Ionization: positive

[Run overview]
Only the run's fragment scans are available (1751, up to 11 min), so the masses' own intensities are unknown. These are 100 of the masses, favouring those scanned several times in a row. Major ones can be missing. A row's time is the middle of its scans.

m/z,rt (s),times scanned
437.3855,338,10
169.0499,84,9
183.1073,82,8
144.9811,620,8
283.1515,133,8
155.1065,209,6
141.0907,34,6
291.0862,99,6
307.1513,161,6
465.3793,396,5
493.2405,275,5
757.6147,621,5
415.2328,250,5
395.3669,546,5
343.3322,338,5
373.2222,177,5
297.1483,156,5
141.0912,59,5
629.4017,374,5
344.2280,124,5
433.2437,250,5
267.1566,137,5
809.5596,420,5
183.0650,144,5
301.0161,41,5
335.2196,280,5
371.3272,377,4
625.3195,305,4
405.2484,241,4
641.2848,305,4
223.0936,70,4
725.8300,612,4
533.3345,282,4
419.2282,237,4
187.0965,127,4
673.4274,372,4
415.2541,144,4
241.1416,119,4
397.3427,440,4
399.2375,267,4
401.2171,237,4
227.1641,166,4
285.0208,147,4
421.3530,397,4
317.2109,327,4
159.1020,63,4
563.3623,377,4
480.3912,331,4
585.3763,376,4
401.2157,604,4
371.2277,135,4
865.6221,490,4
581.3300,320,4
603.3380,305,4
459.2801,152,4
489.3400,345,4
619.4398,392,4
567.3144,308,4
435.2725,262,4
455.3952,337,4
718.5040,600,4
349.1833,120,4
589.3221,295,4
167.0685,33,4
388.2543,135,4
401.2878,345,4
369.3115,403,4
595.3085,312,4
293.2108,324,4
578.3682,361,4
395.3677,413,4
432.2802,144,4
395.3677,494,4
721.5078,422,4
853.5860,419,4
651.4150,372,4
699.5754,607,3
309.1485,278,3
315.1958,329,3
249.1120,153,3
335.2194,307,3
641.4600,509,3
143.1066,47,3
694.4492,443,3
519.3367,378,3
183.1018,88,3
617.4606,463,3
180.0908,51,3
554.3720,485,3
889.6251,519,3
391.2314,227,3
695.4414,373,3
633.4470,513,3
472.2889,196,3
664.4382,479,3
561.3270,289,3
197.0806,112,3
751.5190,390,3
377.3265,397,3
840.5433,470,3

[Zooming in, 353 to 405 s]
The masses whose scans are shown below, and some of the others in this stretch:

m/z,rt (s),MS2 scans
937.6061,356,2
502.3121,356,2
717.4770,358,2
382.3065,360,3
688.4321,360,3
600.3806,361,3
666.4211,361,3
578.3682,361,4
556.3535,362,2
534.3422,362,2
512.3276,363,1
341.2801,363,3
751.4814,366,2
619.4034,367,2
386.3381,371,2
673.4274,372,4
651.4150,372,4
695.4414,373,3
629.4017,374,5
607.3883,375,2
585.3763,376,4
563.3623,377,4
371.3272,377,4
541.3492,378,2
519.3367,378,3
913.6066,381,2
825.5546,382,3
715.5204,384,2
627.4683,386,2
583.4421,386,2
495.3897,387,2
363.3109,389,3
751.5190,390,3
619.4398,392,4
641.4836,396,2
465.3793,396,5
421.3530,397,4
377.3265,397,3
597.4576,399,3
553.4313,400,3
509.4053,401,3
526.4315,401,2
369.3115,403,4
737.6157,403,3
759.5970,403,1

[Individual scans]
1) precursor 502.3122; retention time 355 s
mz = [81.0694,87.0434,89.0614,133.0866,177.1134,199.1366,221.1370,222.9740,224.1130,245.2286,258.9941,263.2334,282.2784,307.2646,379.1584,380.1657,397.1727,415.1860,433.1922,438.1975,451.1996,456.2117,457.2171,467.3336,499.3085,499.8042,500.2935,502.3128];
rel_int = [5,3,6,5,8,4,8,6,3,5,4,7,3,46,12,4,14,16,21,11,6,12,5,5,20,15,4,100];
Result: Best ion formula, uncertain: C27H45NNaO6+. This scan alone may not settle the call.

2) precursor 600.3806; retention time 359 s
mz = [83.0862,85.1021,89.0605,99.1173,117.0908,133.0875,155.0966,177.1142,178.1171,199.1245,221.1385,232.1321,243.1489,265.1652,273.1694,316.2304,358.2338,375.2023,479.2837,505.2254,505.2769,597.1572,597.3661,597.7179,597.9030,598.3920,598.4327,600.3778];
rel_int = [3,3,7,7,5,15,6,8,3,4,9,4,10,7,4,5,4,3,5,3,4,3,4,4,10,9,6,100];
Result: By mass alone: 117.0908 C6H13O2+, 99.1173 C7H15+. Formula: undetermined. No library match.

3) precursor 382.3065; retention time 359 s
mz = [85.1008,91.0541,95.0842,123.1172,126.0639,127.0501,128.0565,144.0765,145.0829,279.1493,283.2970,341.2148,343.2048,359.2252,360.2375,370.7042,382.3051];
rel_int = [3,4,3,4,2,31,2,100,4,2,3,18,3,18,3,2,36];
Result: Best ion formula, uncertain: C21H40N3O3+. This scan alone may not settle the call. Confidence 0.79.
Peaks:
- 127.0501: C5H7N2O2+
- 144.0765: C5H10N3O2+
- 382.3051: C21H40N3O3+ (precursor)

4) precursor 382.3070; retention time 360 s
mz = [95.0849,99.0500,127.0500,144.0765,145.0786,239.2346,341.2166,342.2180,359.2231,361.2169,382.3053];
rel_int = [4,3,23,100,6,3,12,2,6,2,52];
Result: Best ion formula, uncertain: C21H40N3O3+. This scan alone may not settle the call. Confidence 0.79.
Peaks:
- 127.0500: C5H7N2O2+
- 144.0765: C5H10N3O2+
- 382.3053: C21H40N3O3+ (precursor)

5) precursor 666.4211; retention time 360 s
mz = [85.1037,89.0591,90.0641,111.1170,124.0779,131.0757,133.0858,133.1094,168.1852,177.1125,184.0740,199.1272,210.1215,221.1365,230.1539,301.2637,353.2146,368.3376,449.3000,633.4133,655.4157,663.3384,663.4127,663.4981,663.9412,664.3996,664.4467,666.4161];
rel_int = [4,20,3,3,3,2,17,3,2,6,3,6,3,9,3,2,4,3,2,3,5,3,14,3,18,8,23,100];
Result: By mass alone: 133.0858 C6H13O3+, 111.1170 C8H15+, 89.0591 C4H9O2+. Often a marker: 133.0858 (polyethylene glycol unit), 89.0591 (polyethylene glycol unit); isomers are possible. Formula: undetermined. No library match.

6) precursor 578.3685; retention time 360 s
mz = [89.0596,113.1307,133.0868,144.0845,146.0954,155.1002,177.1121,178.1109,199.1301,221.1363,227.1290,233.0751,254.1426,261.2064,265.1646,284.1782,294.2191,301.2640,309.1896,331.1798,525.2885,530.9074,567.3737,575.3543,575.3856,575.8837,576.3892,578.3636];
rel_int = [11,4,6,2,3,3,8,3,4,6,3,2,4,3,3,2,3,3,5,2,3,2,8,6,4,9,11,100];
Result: By mass alone: 146.0954 C10H12N+, 89.0596 C4H9O2+. Often a marker: 89.0596 (polyethylene glycol unit); isomers are possible. Formula: undetermined. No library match.

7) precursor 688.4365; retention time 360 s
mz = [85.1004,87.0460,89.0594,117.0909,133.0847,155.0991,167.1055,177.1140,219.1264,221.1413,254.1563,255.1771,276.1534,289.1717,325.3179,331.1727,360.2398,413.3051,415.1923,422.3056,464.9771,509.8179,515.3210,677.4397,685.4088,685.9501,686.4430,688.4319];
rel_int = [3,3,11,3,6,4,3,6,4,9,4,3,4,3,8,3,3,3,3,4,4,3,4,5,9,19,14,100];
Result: By mass alone: 117.0909 C6H13O2+, 89.0594 C4H9O2+, 85.1004 C6H13+. Often a marker: 89.0594 (polyethylene glycol unit); isomers are possible. Formula: undetermined. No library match.

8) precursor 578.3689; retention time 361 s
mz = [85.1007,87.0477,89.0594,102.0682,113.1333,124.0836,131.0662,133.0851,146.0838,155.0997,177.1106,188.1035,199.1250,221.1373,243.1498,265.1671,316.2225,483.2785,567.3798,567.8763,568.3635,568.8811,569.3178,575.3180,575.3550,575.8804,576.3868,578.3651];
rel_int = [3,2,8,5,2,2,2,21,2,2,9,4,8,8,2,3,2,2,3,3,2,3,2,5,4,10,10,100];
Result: By mass alone: 89.0594 C4H9O2+, 85.1007 C6H13+. Often a marker: 89.0594 (polyethylene glycol unit); isomers are possible. Formula: undetermined. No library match.

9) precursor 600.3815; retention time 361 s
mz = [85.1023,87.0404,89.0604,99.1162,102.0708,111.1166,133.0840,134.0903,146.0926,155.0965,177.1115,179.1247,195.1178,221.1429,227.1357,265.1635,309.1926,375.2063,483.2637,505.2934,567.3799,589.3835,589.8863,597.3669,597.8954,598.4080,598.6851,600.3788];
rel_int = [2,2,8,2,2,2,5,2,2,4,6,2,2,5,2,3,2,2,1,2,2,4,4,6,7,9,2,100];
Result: By mass alone: 111.1166 C8H15+, 99.1162 C7H15+. Formula: undetermined. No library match.

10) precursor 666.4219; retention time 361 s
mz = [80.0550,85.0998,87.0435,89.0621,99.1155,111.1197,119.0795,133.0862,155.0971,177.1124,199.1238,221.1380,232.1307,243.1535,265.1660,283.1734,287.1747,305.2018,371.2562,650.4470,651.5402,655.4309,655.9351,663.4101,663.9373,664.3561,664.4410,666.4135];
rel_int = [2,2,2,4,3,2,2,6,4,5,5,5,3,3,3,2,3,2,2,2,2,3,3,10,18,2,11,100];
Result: By mass alone: 133.0862 C6H13O3+, 87.0435 C4H7O2+. Often a marker: 133.0862 (polyethylene glycol unit); isomers are possible. Formula: undetermined. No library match.

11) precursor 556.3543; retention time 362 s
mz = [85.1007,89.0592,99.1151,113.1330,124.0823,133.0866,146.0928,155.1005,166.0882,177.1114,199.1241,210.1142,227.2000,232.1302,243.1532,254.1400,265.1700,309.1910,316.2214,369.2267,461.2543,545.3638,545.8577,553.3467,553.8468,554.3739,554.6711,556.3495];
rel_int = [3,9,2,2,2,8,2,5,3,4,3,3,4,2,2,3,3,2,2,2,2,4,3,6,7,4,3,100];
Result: By mass alone: 113.1330 C8H17+, 89.0592 C4H9O2+, 85.1007 C6H13+. Often a marker: 89.0592 (polyethylene glycol unit); isomers are possible. Formula: undetermined. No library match.

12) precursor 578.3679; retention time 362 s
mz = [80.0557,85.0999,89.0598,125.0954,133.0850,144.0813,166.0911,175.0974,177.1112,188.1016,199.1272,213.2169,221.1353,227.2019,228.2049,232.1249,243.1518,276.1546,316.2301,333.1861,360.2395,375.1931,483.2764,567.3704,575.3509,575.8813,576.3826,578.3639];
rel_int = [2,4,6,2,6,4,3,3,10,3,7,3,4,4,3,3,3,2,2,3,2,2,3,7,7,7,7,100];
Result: By mass alone: 144.0813 C10H10N+, 89.0598 C4H9O2+. Often a marker: 89.0598 (polyethylene glycol unit); isomers are possible. Formula: undetermined. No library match.

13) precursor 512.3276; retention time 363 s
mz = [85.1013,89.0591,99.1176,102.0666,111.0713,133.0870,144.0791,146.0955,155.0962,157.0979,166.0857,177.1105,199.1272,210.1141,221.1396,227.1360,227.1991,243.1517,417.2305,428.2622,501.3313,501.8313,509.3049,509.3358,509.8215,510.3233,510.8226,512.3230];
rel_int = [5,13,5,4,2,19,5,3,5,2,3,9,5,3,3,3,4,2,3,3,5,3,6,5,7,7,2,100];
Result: By mass alone: 146.0955 C10H12N+, 89.0591 C4H9O2+, 85.1013 C6H13+. Often a marker: 89.0591 (polyethylene glycol unit); isomers are possible. Formula: undetermined. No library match.

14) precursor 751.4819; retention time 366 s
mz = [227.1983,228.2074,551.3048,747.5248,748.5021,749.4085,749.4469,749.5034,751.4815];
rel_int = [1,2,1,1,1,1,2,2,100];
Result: Best ion formula, uncertain: C36H72NaO14+.

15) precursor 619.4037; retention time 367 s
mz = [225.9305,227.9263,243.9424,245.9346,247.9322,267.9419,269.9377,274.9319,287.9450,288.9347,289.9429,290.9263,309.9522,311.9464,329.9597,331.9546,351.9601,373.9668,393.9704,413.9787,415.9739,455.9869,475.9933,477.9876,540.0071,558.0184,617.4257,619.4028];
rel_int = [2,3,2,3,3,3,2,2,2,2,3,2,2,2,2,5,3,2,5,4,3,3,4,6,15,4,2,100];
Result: Best ion formula, uncertain: C30H60NaO11+.

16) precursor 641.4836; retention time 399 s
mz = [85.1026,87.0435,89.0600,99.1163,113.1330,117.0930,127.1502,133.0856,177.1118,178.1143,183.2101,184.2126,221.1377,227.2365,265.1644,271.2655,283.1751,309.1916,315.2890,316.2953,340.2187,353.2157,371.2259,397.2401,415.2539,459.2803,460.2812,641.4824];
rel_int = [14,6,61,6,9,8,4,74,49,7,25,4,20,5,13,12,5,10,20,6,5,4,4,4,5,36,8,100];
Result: Tentatively C13-Alcohol-10-ethoxylate, CCCCCCCCCCCCCOCCOCCOCCOCCOCCOCCOCCOCCOCCOCCO or a related isomer (C33H68O11, [M+H]+). Confidence 0.51.
Possible structures for C33H68O11 [M+H]+ (probability):
- 0.34 C13-Alcohol-10-ethoxylate, CCCCCCCCCCCCCOCCOCCOCCOCCOCCOCCOCCOCCOCCOCCO
- 0.03 CC(C)CCCCCCCCCCOCCOCCOCCOCCOCCOCCOCCOCCOCCOCCO
- 0.63 other
Peaks:
- 87.0435: C4H7O2+
- 89.0600: C4H9O2+
- 99.1163: C7H15+
- 113.1330: C8H17+
- 133.0856: C6H13O3+
- 177.1118: C8H17O4+
- 183.2101: C13H27+
- 221.1377: C10H21O5+
- 227.2365: C15H31O+
- 265.1644: C12H25O6+
- 283.1751: C12H27O7+
- 309.1916: C14H29O7+
- 315.2890: C19H39O3+
- 353.2157: C16H33O8+
- 371.2259: C16H35O9+
- 415.2539: C18H39O10+
- 459.2803: C20H43O11+
- 641.4824: C33H69O11+ (precursor)

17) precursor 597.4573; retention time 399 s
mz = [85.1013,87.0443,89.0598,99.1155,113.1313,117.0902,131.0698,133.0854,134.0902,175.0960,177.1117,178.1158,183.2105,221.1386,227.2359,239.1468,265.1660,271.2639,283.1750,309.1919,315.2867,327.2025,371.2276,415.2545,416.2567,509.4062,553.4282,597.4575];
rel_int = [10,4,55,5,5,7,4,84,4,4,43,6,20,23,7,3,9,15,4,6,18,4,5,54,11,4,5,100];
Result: Likely formula C31H64O10 ([M+H]+, ion C31H65O10+). Confidence 0.84.
Possible structures for C31H64O10 [M+H]+ (probability):
- 0.35 CCCCCCCCCCCCCOCCOCCOCCOCCOCCOCCOCCOCCOCCO
- 0.04 CCCCCCCCCCC(C)COCCOCCOCCOCCOCCOCCOCCOCCOCCO
- 0.04 CC(C)CCCCCCCCCCOCCOCCOCCOCCOCCOCCOCCOCCOCCO
- 0.03 CCCCCCCC(CCCCC)OCCOCCOCCOCCOCCOCCOCCOCCOCCO
- 0.54 other
Peaks:
- 85.1013: C6H13+
- 87.0443: C4H7O2+
- 89.0598: C4H9O2+
- 113.1313: C8H17+
- 117.0902: C6H13O2+
- 131.0698: C6H11O3+
- 133.0854: C6H13O3+
- 175.0960: C8H15O4+
- 177.1117: C8H17O4+
- 183.2105: C13H27+
- 221.1386: C10H21O5+
- 227.2359: C15H31O+
- 271.2639: C17H35O2+
- 283.1750: C12H27O7+
- 371.2276: C16H35O9+
- 415.2545: C18H39O10+
- 509.4062: C27H57O8+ (loss of C4H8O2)
- 553.4282: C29H61O9+ (loss of C2H4O)
- 597.4575: C31H65O10+ (precursor)

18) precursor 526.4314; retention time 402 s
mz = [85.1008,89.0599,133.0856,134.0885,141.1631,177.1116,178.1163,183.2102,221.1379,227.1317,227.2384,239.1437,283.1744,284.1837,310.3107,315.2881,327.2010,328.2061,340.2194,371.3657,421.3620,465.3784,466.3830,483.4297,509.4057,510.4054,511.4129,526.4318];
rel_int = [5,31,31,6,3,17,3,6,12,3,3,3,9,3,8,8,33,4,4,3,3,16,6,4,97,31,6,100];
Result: Likely formula C27H56O8 ([M+NH4]+, ion C27H60NO8+). Confidence 0.90. Likely class: Organooxygen compounds.
Possible structures for C27H56O8 [M+NH4]+ (probability):
- 0.23 CCCCCCCCCCCCCOCCOCCOCCOCCOCCOCCOCCO
- 0.16 CC(C)CCCCCCCCCCOCCOCCOCCOCCOCCOCCOCCO
- 0.61 other
Peaks:
- 85.1008: C6H13+
- 183.2102: C13H27+
- 283.1744: C12H27O7+
- 327.2010: C14H31O8+
- 465.3784: C25H53O7+ (loss of C2H7NO)
- 509.4057: C27H57O8+ (loss of NH3)
- 526.4318: C27H60NO8+ (precursor)

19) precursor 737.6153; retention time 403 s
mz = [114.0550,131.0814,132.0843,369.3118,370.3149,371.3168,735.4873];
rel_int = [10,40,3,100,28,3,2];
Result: Best ion formula, uncertain: C42H81N4O6+. Confidence 0.87.
Peaks:
- 114.0550: C5H8NO2+
- 131.0814: C5H11N2O2+
- 369.3118: C21H41N2O3+

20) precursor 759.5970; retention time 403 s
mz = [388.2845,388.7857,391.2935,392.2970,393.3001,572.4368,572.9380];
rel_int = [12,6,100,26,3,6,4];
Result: Best ion formula, uncertain: C42H80N4NaO6+. Another ion of the same compound would help confirm this. Confidence 0.85.
Peaks:
- 388.2845: C24H38NO3+
- 572.4368: C32H59N3NaO4+

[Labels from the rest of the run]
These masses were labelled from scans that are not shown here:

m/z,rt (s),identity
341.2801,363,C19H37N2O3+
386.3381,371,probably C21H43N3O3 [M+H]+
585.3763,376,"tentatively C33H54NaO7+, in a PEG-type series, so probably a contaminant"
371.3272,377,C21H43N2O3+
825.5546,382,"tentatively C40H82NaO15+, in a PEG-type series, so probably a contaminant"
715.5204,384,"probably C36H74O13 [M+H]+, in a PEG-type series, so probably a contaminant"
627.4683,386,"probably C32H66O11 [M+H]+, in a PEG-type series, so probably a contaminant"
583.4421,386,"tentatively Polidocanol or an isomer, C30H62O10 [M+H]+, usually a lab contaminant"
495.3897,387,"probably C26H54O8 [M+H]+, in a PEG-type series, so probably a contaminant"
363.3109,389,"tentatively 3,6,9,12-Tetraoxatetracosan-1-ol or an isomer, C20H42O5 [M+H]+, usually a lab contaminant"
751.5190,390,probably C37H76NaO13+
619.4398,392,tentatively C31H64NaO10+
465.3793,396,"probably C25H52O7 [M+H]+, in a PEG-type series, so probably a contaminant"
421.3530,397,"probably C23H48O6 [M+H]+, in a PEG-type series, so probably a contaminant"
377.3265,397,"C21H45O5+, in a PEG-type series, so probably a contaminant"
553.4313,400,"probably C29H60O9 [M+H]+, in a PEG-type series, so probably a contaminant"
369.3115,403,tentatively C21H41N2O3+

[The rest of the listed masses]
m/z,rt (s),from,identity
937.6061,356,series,"probably an ethoxylated polymer, in a series 44.026 Da apart in neutral mass"
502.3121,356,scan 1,"tentatively C27H45NNaO6+, in a PEG-type series, so probably a contaminant"
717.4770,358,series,"probably an ethoxylated polymer, in a series 44.026 Da apart in neutral mass"
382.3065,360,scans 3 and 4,tentatively C21H40N3O3+
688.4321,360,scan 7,unassigned
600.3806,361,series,"probably an ethoxylated polymer, in a series 44.026 Da apart in neutral mass"
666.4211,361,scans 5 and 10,unassigned
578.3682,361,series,"probably an ethoxylated polymer, in a series 44.026 Da apart in neutral mass"
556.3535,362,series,"probably an ethoxylated polymer, in a series 44.026 Da apart in neutral mass"
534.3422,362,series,"probably an ethoxylated polymer, in a series 44.026 Da apart in neutral mass"
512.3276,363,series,"probably an ethoxylated polymer, in a series 44.026 Da apart in neutral mass"
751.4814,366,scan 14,tentatively C36H72NaO14+
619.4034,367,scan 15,tentatively C30H60NaO11+
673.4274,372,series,"probably an ethoxylated polymer, in a series 44.026 Da apart in neutral mass"
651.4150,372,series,"probably an ethoxylated polymer, in a series 44.026 Da apart in neutral mass"
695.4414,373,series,"probably an ethoxylated polymer, in a series 44.026 Da apart in neutral mass"
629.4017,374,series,"probably an ethoxylated polymer, in a series 44.026 Da apart in neutral mass"
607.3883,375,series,"probably an ethoxylated polymer, in a series 44.026 Da apart in neutral mass"
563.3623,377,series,"probably an ethoxylated polymer, in a series 44.026 Da apart in neutral mass"
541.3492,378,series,"probably an ethoxylated polymer, in a series 44.026 Da apart in neutral mass"
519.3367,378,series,"probably an ethoxylated polymer, in a series 44.026 Da apart in neutral mass"
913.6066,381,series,"probably an ethoxylated polymer, in a series 44.026 Da apart in neutral mass"
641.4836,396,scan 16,"tentatively C13-Alcohol-10-ethoxylate or an isomer, C33H68O11 [M+H]+, usually a lab contaminant"
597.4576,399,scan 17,"probably C31H64O10 [M+H]+, in a PEG-type series, so probably a contaminant"
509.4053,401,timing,probably [M+H]+ of the molecule that gives 526.4315 (C27H56O8)
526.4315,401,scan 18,probably C27H56O8 [M+NH4]+
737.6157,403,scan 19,tentatively C42H81N4O6+
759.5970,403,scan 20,tentatively C42H80N4NaO6+

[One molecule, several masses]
- At 401 s, 2 masses probably come from one molecule, C27H56O8: 526.4315 [M+NH4]+ and 509.4053 [M+H]+.